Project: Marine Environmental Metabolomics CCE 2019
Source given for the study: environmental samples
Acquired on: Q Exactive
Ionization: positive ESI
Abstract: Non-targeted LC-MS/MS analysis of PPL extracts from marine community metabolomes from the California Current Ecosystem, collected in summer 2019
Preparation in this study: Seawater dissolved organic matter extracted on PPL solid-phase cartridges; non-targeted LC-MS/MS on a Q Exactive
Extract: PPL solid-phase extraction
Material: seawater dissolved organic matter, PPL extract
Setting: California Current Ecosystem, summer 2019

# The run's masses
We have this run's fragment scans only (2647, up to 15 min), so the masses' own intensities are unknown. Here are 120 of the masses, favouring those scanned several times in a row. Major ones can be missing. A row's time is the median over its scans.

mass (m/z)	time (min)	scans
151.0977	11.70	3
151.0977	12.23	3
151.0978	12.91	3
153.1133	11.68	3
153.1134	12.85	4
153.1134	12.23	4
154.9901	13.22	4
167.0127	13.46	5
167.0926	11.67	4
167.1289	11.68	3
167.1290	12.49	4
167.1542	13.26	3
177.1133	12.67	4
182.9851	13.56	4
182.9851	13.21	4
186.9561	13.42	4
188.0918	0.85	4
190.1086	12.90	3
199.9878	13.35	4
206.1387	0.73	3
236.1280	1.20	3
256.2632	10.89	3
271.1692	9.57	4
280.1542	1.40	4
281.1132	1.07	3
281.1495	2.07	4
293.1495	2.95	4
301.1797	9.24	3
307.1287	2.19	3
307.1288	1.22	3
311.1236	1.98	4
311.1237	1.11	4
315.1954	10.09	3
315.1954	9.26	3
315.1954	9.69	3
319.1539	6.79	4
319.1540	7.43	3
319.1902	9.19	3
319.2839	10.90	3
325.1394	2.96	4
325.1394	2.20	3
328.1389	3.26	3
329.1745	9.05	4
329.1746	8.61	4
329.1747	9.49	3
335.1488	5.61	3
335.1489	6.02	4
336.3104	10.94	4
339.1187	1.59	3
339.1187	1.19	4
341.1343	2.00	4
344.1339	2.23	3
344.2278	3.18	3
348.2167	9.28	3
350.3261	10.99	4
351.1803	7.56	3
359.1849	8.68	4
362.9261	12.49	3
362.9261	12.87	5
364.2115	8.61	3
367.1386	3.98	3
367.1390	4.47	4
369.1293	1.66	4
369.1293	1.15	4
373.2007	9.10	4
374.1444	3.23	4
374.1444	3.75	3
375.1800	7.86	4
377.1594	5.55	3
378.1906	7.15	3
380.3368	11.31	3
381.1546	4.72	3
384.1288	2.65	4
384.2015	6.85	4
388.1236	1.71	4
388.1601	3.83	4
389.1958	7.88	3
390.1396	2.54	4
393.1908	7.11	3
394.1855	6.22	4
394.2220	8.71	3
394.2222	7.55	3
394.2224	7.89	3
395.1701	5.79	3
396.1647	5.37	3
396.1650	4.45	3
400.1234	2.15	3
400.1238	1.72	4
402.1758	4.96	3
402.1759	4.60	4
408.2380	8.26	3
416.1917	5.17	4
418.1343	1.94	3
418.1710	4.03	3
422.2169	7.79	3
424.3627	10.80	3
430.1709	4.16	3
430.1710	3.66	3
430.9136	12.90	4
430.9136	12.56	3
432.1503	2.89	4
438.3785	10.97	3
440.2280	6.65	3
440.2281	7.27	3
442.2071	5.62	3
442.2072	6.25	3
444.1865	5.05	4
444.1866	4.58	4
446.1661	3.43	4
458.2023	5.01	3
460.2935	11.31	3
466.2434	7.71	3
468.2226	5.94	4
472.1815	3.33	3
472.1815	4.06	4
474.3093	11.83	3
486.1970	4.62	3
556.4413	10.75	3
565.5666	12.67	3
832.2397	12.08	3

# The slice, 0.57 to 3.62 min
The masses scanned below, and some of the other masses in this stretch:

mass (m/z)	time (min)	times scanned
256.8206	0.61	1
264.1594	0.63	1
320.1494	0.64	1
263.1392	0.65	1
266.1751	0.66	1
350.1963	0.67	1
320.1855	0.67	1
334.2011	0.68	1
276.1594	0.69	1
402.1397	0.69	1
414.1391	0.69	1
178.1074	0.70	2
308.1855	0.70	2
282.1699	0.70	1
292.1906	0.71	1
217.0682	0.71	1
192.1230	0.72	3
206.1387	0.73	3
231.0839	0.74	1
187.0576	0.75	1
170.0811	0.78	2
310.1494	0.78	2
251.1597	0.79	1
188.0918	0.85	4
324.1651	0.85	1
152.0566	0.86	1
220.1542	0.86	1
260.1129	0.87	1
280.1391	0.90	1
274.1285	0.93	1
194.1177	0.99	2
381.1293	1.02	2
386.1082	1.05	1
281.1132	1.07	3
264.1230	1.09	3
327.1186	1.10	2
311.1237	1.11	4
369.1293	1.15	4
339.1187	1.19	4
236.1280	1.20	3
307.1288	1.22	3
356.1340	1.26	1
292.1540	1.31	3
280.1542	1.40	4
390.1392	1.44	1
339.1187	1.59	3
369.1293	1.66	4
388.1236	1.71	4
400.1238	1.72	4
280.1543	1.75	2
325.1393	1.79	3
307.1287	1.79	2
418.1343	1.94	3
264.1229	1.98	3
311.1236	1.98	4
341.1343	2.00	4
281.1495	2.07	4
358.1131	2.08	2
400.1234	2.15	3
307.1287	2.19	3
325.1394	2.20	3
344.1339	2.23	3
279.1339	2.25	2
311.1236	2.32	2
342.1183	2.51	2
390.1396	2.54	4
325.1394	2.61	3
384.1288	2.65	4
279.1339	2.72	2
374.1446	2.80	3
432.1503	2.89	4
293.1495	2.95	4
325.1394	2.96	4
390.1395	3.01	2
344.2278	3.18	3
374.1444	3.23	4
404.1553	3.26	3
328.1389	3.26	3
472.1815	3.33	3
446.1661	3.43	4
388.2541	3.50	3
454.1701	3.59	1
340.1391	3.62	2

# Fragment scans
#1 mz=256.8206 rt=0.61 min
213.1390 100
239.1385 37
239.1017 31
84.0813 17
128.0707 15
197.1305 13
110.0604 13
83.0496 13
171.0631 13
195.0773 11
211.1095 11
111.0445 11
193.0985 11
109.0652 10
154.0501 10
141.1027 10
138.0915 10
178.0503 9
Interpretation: Reads as inorganic or metal-containing ion. A better scan would help confirm this. Estimated probability 0.78.

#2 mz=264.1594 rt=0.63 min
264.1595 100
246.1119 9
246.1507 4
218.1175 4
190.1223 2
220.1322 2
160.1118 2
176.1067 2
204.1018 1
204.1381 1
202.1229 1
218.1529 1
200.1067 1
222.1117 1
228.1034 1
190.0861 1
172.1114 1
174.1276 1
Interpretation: Tentative composition C15H22NO3+. A better scan would help confirm this.

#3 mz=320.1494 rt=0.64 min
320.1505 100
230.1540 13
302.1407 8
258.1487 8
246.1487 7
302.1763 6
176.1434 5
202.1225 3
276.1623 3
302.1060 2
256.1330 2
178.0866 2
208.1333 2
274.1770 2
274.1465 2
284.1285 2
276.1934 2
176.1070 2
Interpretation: Ion C17H22NO5+, likely [M+H]+ of C17H21NO5; structure open. A better scan would help confirm this. Estimated probability 0.79.
Peak formulas, by exact mass: 176.1070 C11H14NO+ (C6H8O4 lost); 176.1434 C12H18N+ (C5H4O5 lost); 178.0866 C10H12NO2+ (C7H10O3 lost); 202.1225 C13H16NO+ (C4H6O4 lost); 208.1333 C12H18NO2+ (C5H4O3 lost); 230.1540 C15H20NO+ (C2H2O4 lost); 246.1487 C15H20NO2+ (C2H2O3 lost); 256.1330 C16H18NO2+ (CH2O2 + H2O lost); 258.1487 C16H20NO2+ (CH2O3 lost); 284.1285 C17H18NO3+ (2 H2O lost); 320.1505 C17H22NO5+ precursor

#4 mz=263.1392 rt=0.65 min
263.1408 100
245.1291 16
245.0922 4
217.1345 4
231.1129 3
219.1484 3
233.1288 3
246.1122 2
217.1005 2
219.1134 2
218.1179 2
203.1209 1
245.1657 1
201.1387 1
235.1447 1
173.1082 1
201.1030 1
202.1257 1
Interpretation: Tentative composition C14H19N2O3+. Estimated probability 0.90.
Peak formulas, by exact mass: 201.1030 C12H13N2O+ (C2H6O2 lost); 201.1387 C13H17N2+ (CH2O3 lost); 217.1345 C13H17N2O+ (CH2O2 lost); 218.1179 C13H16NO2+ (CH3NO lost); 219.1134 C12H15N2O2+ (C2H4O lost); 231.1129 C13H15N2O2+ (CH4O lost); 233.1288 C13H17N2O2+ (CH2O lost); 235.1447 C13H19N2O2+ (CO lost); 245.1291 C14H17N2O2+ (H2O lost); 246.1122 C14H16NO3+ (NH3 lost); 263.1408 C14H19N2O3+ precursor

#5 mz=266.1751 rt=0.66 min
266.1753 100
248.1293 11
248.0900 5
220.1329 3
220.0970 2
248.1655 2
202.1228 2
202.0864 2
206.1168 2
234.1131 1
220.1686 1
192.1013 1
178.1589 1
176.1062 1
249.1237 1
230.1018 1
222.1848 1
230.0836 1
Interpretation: Composition C15H24NO3+; not identified further.

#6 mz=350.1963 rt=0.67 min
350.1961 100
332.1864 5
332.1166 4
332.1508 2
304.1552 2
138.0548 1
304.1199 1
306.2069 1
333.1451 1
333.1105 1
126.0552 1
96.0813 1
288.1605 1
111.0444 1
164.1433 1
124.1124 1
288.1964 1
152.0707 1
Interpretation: Reads as metal adduct ion. Estimated probability 0.60.

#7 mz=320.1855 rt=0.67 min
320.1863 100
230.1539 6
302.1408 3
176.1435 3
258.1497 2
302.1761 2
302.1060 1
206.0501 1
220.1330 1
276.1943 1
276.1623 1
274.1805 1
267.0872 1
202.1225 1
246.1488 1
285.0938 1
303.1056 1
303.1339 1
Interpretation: Tentative composition C18H26NO4+. Estimated probability 0.85.
Peak formulas, by exact mass: 176.1435 C12H18N+ (C6H8O4 lost); 202.1225 C13H16NO+ (C5H10O3 lost); 220.1330 C13H18NO2+ (C5H8O2 lost); 230.1539 C15H20NO+ (C3H6O3 lost); 246.1488 C15H20NO2+ (C3H6O2 lost); 258.1497 C16H20NO2+ (C2H6O2 lost); 274.1805 C17H24NO2+ (CH2O2 lost); 302.1761 C18H24NO3+ (H2O lost); 320.1863 C18H26NO4+ precursor

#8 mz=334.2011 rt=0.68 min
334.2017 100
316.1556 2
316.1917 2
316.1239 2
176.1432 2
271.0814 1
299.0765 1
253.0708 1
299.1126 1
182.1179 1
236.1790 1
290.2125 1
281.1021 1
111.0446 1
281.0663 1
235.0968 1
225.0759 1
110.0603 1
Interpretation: Tentative composition C19H28NO4+.

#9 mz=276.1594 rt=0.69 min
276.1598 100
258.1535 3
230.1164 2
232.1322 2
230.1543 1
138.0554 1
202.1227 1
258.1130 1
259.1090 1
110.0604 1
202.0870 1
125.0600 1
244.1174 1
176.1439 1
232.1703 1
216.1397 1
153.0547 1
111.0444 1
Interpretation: Ion C16H22NO3+, likely [M+H]+ of C16H21NO3; structure open. Estimated probability 0.74.
Ranked candidates for C16H21NO3 [M+H]+: Annotine, CC12CC34C5CCCN3CC=CC4(O)C1CC5OC2=O: 19%; CC1CC=CC(=O)C1C(O)C1=CCCN2C(=O)CCC12: 4%; none of these: 77%
Peak formulas, by exact mass: 110.0604 C6H8NO+ (C10H14O2 lost); 111.0444 C6H7O2+ (C10H15NO lost); 125.0600 C7H9O2+ (C9H13NO lost); 138.0554 C7H8NO2+ (C9H14O lost); 153.0547 C8H9O3+ (C8H13N lost); 176.1439 C12H18N+ (C4H4O3 lost); 202.0870 C12H12NO2+ (C4H10O lost); 202.1227 C13H16NO+ (C3H6O2 lost); 216.1397 C14H18NO+ (C2H4O2 lost); 230.1543 C15H20NO+ (CH2O2 lost); 232.1703 C15H22NO+ (CO2 lost); 276.1598 C16H22NO3+ precursor

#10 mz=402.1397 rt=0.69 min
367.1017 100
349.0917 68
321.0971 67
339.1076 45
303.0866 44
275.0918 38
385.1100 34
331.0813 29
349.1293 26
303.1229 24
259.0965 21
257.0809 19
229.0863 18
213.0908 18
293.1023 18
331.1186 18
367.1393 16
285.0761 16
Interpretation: Ion C17H24NO10+, likely [M+NH4]+ of C17H20O10; structure open. Estimated probability 0.94.
Peak formulas, by exact mass: 213.0908 C14H13O2+; 229.0863 C14H13O3+; 257.0809 C15H13O4+; 259.0965 C15H15O4+; 275.0918 C15H15O5+; 285.0761 C16H13O5+; 293.1023 C15H17O6+ (C2H7NO4 lost); 303.0866 C16H15O6+; 321.0971 C16H17O7+; 331.0813 C17H15O7+; 339.1076 C16H19O8+ (CH5NO2 lost); 349.0917 C17H17O8+ (2 H2O + NH3 lost)

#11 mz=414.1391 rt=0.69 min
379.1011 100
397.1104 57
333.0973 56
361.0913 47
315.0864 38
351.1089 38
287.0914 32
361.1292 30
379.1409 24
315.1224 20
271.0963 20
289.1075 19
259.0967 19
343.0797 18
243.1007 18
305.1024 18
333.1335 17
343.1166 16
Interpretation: Ion C18H24NO10+, likely [M+NH4]+ of C18H20O10; structure open.

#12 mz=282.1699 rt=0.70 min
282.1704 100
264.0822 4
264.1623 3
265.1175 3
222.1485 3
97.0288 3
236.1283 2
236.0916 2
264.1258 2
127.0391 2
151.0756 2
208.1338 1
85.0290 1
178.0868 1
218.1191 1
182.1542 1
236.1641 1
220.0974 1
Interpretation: Composition C15H24NO4+; not identified further. Estimated probability 0.96.
Peak formulas, by exact mass: 85.0290 C4H5O2+ (C11H19NO2 lost); 97.0288 C5H5O2+ (C10H19NO2 lost); 127.0391 C6H7O3+ (C9H17NO lost); 151.0756 C9H11O2+ (C6H13NO2 lost); 178.0868 C10H12NO2+ (C5H12O2 lost); 182.1542 C11H20NO+ (C4H4O3 lost); 208.1338 C12H18NO2+ (C3H6O2 lost); 218.1191 C13H16NO2+; 220.0974 C12H14NO3+; 222.1485 C13H20NO2+ (C2H4O2 lost); 236.1283 C13H18NO3+ (C2H6O lost); 282.1704 C15H24NO4+ precursor

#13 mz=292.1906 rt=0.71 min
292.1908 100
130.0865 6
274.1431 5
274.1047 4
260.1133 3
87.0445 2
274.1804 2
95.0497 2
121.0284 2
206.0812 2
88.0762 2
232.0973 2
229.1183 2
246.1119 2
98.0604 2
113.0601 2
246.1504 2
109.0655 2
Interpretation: Ion C17H26NO3+, likely [M+H]+ of C17H25NO3; structure open. Estimated probability 0.71.
Peak formulas, by exact mass: 87.0445 C4H7O2+; 88.0762 C4H10NO+; 95.0497 C6H7O+ (C11H19NO2 lost); 98.0604 C5H8NO+ (C12H18O2 lost); 109.0655 C7H9O+ (C10H17NO2 lost); 113.0601 C6H9O2+ (C11H17NO lost); 121.0284 C7H5O2+ (C10H21NO lost); 130.0865 C6H12NO2+ (C11H14O lost); 206.0812 C11H12NO3+ (C6H14 lost); 246.1504 C15H20NO2+ (C2H6O lost); 274.1804 C17H24NO2+ (H2O lost); 292.1908 C17H26NO3+ precursor

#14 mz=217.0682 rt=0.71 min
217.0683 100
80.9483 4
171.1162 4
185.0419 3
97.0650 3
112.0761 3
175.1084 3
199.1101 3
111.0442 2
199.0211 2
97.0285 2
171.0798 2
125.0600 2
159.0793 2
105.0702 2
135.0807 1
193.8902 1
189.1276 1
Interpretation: Tentative composition C7H14NaO6+. A better scan would help confirm this.

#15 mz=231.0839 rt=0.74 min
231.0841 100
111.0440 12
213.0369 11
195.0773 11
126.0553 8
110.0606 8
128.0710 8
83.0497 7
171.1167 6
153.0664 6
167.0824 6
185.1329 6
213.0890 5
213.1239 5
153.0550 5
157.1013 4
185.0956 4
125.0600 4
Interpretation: Ion C8H16NaO6+, likely [M+Na]+ of C8H16O6; structure open.

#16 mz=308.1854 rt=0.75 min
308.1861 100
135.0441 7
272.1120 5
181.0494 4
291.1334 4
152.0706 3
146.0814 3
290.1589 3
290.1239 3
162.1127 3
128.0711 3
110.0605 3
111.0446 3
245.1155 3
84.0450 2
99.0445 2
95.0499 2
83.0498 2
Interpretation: Tentative composition C17H26NO4+. Estimated probability 0.54.
Ranked candidates for C17H25NO4 [M+H]+: CCCCCC=CCNC(Cc1ccc(O)c(O)c1)C(=O)O (in silico): 19%; none of these: 81%
Peak formulas, by exact mass: 83.0498 C5H7O+; 84.0450 C4H6NO+; 95.0499 C6H7O+; 99.0445 C5H7O2+; 110.0605 C6H8NO+ (C11H18O3 lost); 111.0446 C6H7O2+ (C11H19NO2 lost); 128.0711 C6H10NO2+ (C11H16O2 lost); 135.0441 C8H7O2+ (C9H19NO2 lost); 146.0814 C6H12NO3+ (C11H14O lost); 152.0706 C8H10NO2+ (C9H16O2 lost); 162.1127 C7H16NO3+ (C10H10O lost); 181.0494 C9H9O4+ (C8H17N lost); 308.1861 C17H26NO4+ precursor

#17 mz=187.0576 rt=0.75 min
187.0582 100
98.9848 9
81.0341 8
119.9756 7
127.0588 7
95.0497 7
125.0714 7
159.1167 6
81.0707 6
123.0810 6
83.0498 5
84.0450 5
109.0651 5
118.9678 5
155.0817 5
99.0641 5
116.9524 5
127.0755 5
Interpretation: Ion C6H12NaO5+, likely [M+Na]+ of C6H12O5; structure open.

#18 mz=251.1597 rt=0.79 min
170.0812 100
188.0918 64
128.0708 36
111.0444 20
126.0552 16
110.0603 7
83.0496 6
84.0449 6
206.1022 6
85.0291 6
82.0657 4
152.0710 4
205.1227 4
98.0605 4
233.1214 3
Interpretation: Ion C10H23N2O5+, likely [M+NH4]+ of C10H19NO5; structure open. Estimated probability 0.80.
Peak formulas, by exact mass: 82.0657 C5H8N+; 83.0496 C5H7O+; 84.0449 C4H6NO+; 85.0291 C4H5O2+; 110.0603 C6H8NO+; 111.0444 C6H7O2+; 126.0552 C6H8NO2+; 128.0708 C6H10NO2+; 152.0710 C8H10NO2+; 170.0812 C8H12NO3+; 188.0918 C8H14NO4+; 206.1022 C8H16NO5+ (C2H7N lost)

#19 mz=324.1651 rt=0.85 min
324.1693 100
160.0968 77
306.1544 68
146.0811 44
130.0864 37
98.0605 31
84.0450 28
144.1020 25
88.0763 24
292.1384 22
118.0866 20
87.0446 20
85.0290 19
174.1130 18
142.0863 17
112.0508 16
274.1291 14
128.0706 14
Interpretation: Mass differences fit H2O to 306.1544, C6H12O6 to 144.1020. Fragments with one fitting formula: 174.1130 C8H16NO3+, 160.0968 C7H14NO3+, 146.0811 C6H12NO3+, 144.1020 C7H14NO2+, 142.0863 C7H12NO2+, 130.0864 C6H12NO2+, 128.0706 C6H10NO2+, 118.0866 C5H12NO2+, 112.0508 C4H6N3O+, 98.0605 C5H8NO+, 88.0763 C4H10NO+, 87.0446 C4H7O2+, 85.0290 C4H5O2+, 84.0450 C4H6NO+. Often a marker: 84.0450 (glutamate or glutamine fragment); isomers are possible.

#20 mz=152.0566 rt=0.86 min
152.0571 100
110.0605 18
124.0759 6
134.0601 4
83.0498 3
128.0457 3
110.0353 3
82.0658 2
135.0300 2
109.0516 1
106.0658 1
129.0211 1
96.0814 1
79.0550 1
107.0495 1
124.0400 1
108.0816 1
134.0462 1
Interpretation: Composition C5H6N5O+; not identified further.

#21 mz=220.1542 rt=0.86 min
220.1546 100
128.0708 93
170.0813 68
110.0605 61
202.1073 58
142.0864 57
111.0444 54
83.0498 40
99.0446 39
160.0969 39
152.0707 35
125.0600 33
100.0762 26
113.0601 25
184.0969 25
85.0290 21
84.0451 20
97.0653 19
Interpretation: Ion C10H22NO4+, likely [M+H]+ of C10H21NO4; structure open. Estimated probability 0.78.
Peak formulas, by exact mass: 83.0498 C5H7O+; 84.0451 C4H6NO+; 85.0290 C4H5O2+; 97.0653 C6H9O+; 99.0446 C5H7O2+; 100.0762 C5H10NO+ (C5H12O3 lost); 110.0605 C6H8NO+; 111.0444 C6H7O2+; 113.0601 C6H9O2+; 125.0600 C7H9O2+; 142.0864 C7H12NO2+; 160.0969 C7H14NO3+ (C3H8O lost); 220.1546 C10H22NO4+ precursor

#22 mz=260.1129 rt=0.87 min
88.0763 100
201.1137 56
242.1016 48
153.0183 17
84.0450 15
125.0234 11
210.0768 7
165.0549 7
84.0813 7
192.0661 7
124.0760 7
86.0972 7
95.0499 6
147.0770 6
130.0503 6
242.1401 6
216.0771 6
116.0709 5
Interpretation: Tentative composition C11H18NO6+. Estimated probability 0.75.
Peak formulas, by exact mass: 84.0450 C4H6NO+ (C7H12O5 lost); 84.0813 C5H10N+ (C6H8O6 lost); 86.0972 C5H12N+ (C6H6O6 lost); 88.0763 C4H10NO+ (C7H8O5 lost); 95.0499 C6H7O+ (C5H11NO5 lost); 116.0709 C5H10NO2+ (C6H8O4 lost); 124.0760 C7H10NO+ (C4H8O5 lost); 125.0234 C6H5O3+ (C5H13NO3 lost); 130.0503 C5H8NO3+ (C6H10O3 lost); 165.0549 C9H9O3+; 192.0661 C10H10NO3+; 210.0768 C10H12NO4+

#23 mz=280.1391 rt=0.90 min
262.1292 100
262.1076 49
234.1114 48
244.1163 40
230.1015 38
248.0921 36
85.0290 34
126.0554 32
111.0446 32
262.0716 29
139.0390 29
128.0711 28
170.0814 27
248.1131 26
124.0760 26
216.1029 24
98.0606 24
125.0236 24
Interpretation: Tentative composition C11H22NO7+. Estimated probability 0.52.
Peak formulas, by exact mass: 85.0290 C4H5O2+ (C7H17NO5 lost); 98.0606 C5H8NO+ (C6H14O6 lost); 111.0446 C6H7O2+; 124.0760 C7H10NO+; 125.0236 C6H5O3+; 126.0554 C6H8NO2+; 128.0711 C6H10NO2+ (C5H12O5 lost); 139.0390 C7H7O3+; 170.0814 C8H12NO3+; 248.1131 C10H18NO6+ (CH4O lost); 262.1292 C11H20NO6+ (H2O lost)

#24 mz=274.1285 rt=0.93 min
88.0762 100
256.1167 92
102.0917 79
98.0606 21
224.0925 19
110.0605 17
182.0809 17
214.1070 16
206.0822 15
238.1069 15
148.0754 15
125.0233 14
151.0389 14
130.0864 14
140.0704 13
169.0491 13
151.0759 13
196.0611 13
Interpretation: Ion C12H20NO6+, likely [M+H]+ of C12H19NO6; structure open. Estimated probability 0.82.
Peak formulas, by exact mass: 88.0762 C4H10NO+ (C8H10O5 lost); 98.0606 C5H8NO+ (C7H12O5 lost); 102.0917 C5H12NO+ (C7H8O5 lost); 110.0605 C6H8NO+ (C6H12O5 lost); 125.0233 C6H5O3+ (C6H15NO3 lost); 130.0864 C6H12NO2+ (C6H8O4 lost); 140.0704 C7H10NO2+ (C5H10O4 lost); 148.0754 C9H10NO+; 151.0759 C9H11O2+ (C3H9NO4 lost); 169.0491 C8H9O4+ (C4H11NO2 lost); 182.0809 C9H12NO3+ (C3H8O3 lost); 196.0611 C9H10NO4+; 206.0822 C11H12NO3+; 214.1070 C10H16NO4+ (C2H4O2 lost); 224.0925 C11H14NO4+

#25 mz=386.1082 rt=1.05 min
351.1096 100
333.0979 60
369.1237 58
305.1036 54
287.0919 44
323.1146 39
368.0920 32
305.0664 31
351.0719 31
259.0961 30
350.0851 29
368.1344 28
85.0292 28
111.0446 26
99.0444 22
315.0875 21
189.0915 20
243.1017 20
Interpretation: Composition C16H20NO10+; not identified further.

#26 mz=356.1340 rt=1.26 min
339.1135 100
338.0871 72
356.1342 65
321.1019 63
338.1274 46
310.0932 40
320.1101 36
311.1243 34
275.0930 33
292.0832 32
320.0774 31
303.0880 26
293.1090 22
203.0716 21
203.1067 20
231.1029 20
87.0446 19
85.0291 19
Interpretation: Tentative composition C16H22NO8+. Estimated probability 0.53.
Peak formulas, by exact mass: 85.0291 C4H5O2+; 87.0446 C4H7O2+; 203.0716 C12H11O3+ (C4H11NO5 lost); 203.1067 C13H15O2+ (C3H7NO6 lost); 231.1029 C14H15O3+ (C2H7NO5 lost); 275.0930 C15H15O5+; 292.0832 C14H14NO6+; 303.0880 C16H15O6+ (2 H2O + NH3 lost); 310.0932 C14H16NO7+ (C2H6O lost); 356.1342 C16H22NO8+ precursor

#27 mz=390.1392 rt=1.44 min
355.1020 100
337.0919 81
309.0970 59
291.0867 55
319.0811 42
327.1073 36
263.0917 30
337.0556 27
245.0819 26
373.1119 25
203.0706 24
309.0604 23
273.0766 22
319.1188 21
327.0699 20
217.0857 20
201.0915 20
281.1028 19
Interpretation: Ion C16H24NO10+, likely [M+NH4]+ of C16H20O10; structure open. Estimated probability 0.96.
Peak formulas, by exact mass: 201.0915 C13H13O2+; 203.0706 C12H11O3+; 217.0857 C13H13O3+; 245.0819 C14H13O4+; 263.0917 C14H15O5+; 273.0766 C15H13O5+; 281.1028 C14H17O6+ (C2H7NO4 lost); 291.0867 C15H15O6+; 309.0604 C14H13O8+; 309.0970 C15H17O7+; 319.0811 C16H15O7+; 327.1073 C15H19O8+ (CH5NO2 lost); 337.0919 C16H17O8+ (2 H2O + NH3 lost)

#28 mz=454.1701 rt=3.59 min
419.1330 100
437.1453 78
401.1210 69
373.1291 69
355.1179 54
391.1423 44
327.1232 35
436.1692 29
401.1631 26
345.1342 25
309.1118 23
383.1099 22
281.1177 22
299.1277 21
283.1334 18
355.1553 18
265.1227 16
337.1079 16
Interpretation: Tentative composition C21H28NO10+. This ion alone may not settle the call. Estimated probability 0.75.
Peak formulas, by exact mass: 265.1227 C18H17O2+; 281.1177 C18H17O3+; 283.1334 C18H19O3+ (C3H9NO7 lost); 299.1277 C18H19O4+ (C3H9NO6 lost); 327.1232 C19H19O5+; 337.1079 C20H17O5+; 345.1342 C19H21O6+ (C2H7NO4 lost); 355.1179 C20H19O6+; 373.1291 C20H21O7+; 437.1453 C21H25O10+ (NH3 lost)

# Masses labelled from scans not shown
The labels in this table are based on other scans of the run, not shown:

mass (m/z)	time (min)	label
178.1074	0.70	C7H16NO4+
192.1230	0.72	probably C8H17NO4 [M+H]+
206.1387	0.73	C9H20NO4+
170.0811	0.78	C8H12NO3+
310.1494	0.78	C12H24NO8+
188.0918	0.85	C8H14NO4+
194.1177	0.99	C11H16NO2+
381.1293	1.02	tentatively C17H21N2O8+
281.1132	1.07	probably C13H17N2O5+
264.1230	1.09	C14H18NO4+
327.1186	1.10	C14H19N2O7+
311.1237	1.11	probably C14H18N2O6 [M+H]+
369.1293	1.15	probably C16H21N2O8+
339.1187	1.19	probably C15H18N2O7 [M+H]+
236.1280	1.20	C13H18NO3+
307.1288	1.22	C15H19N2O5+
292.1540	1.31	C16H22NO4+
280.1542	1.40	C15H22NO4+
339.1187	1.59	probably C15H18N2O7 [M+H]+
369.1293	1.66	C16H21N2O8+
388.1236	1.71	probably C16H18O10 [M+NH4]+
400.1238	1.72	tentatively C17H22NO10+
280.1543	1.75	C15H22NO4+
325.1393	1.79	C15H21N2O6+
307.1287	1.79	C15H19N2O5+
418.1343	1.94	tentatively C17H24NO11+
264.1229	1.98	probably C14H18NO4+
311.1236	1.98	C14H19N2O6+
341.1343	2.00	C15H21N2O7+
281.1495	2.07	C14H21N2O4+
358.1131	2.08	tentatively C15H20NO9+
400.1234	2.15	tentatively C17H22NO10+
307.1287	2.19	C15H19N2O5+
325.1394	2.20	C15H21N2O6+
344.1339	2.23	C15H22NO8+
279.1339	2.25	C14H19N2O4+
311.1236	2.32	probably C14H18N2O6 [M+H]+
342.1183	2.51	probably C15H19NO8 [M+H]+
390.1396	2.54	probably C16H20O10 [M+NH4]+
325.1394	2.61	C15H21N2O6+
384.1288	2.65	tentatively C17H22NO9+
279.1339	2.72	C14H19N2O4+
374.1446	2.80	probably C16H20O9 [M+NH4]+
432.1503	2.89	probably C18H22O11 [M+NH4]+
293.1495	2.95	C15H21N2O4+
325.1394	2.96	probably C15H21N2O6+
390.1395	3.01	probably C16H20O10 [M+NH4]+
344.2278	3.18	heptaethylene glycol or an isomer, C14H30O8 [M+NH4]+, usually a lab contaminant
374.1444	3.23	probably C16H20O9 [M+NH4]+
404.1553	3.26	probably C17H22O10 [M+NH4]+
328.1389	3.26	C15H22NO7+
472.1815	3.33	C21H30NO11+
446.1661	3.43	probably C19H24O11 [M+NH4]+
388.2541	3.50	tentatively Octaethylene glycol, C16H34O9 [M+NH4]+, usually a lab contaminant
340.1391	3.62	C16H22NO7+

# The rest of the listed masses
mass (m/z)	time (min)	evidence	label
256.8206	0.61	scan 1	probably an inorganic or metal-containing ion
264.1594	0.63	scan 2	tentatively C15H22NO3+
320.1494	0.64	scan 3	probably C17H21NO5 [M+H]+
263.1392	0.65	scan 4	tentatively C14H19N2O3+
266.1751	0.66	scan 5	probably C15H24NO3+
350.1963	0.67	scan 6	probably a metal adduct ion
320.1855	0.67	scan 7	tentatively C18H26NO4+
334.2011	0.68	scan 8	tentatively C19H28NO4+
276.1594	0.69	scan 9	probably C16H21NO3 [M+H]+
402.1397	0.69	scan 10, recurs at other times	probably C17H20O10 [M+NH4]+ (perhaps background, or a peak's tail)
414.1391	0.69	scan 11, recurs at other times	probably C18H20O10 [M+NH4]+ (perhaps background, or a peak's tail)
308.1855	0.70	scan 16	tentatively C17H26NO4+
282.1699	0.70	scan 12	C15H24NO4+
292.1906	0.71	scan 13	probably C17H25NO3 [M+H]+
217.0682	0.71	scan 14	tentatively C7H14NaO6+
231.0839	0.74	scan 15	probably C8H16O6 [M+Na]+
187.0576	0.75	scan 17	probably C6H12O5 [M+Na]+
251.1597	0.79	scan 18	probably C10H19NO5 [M+NH4]+
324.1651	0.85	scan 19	unknown
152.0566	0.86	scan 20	probably C5H6N5O+
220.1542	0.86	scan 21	probably C10H21NO4 [M+H]+
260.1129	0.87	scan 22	tentatively C11H18NO6+
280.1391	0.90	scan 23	tentatively C11H22NO7+
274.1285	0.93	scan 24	probably C12H19NO6 [M+H]+
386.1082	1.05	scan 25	probably C16H20NO10+
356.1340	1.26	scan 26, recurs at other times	tentatively C16H22NO8+ (perhaps background, or a peak's tail)
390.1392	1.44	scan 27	probably C16H20O10 [M+NH4]+
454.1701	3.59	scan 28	tentatively C21H28NO10+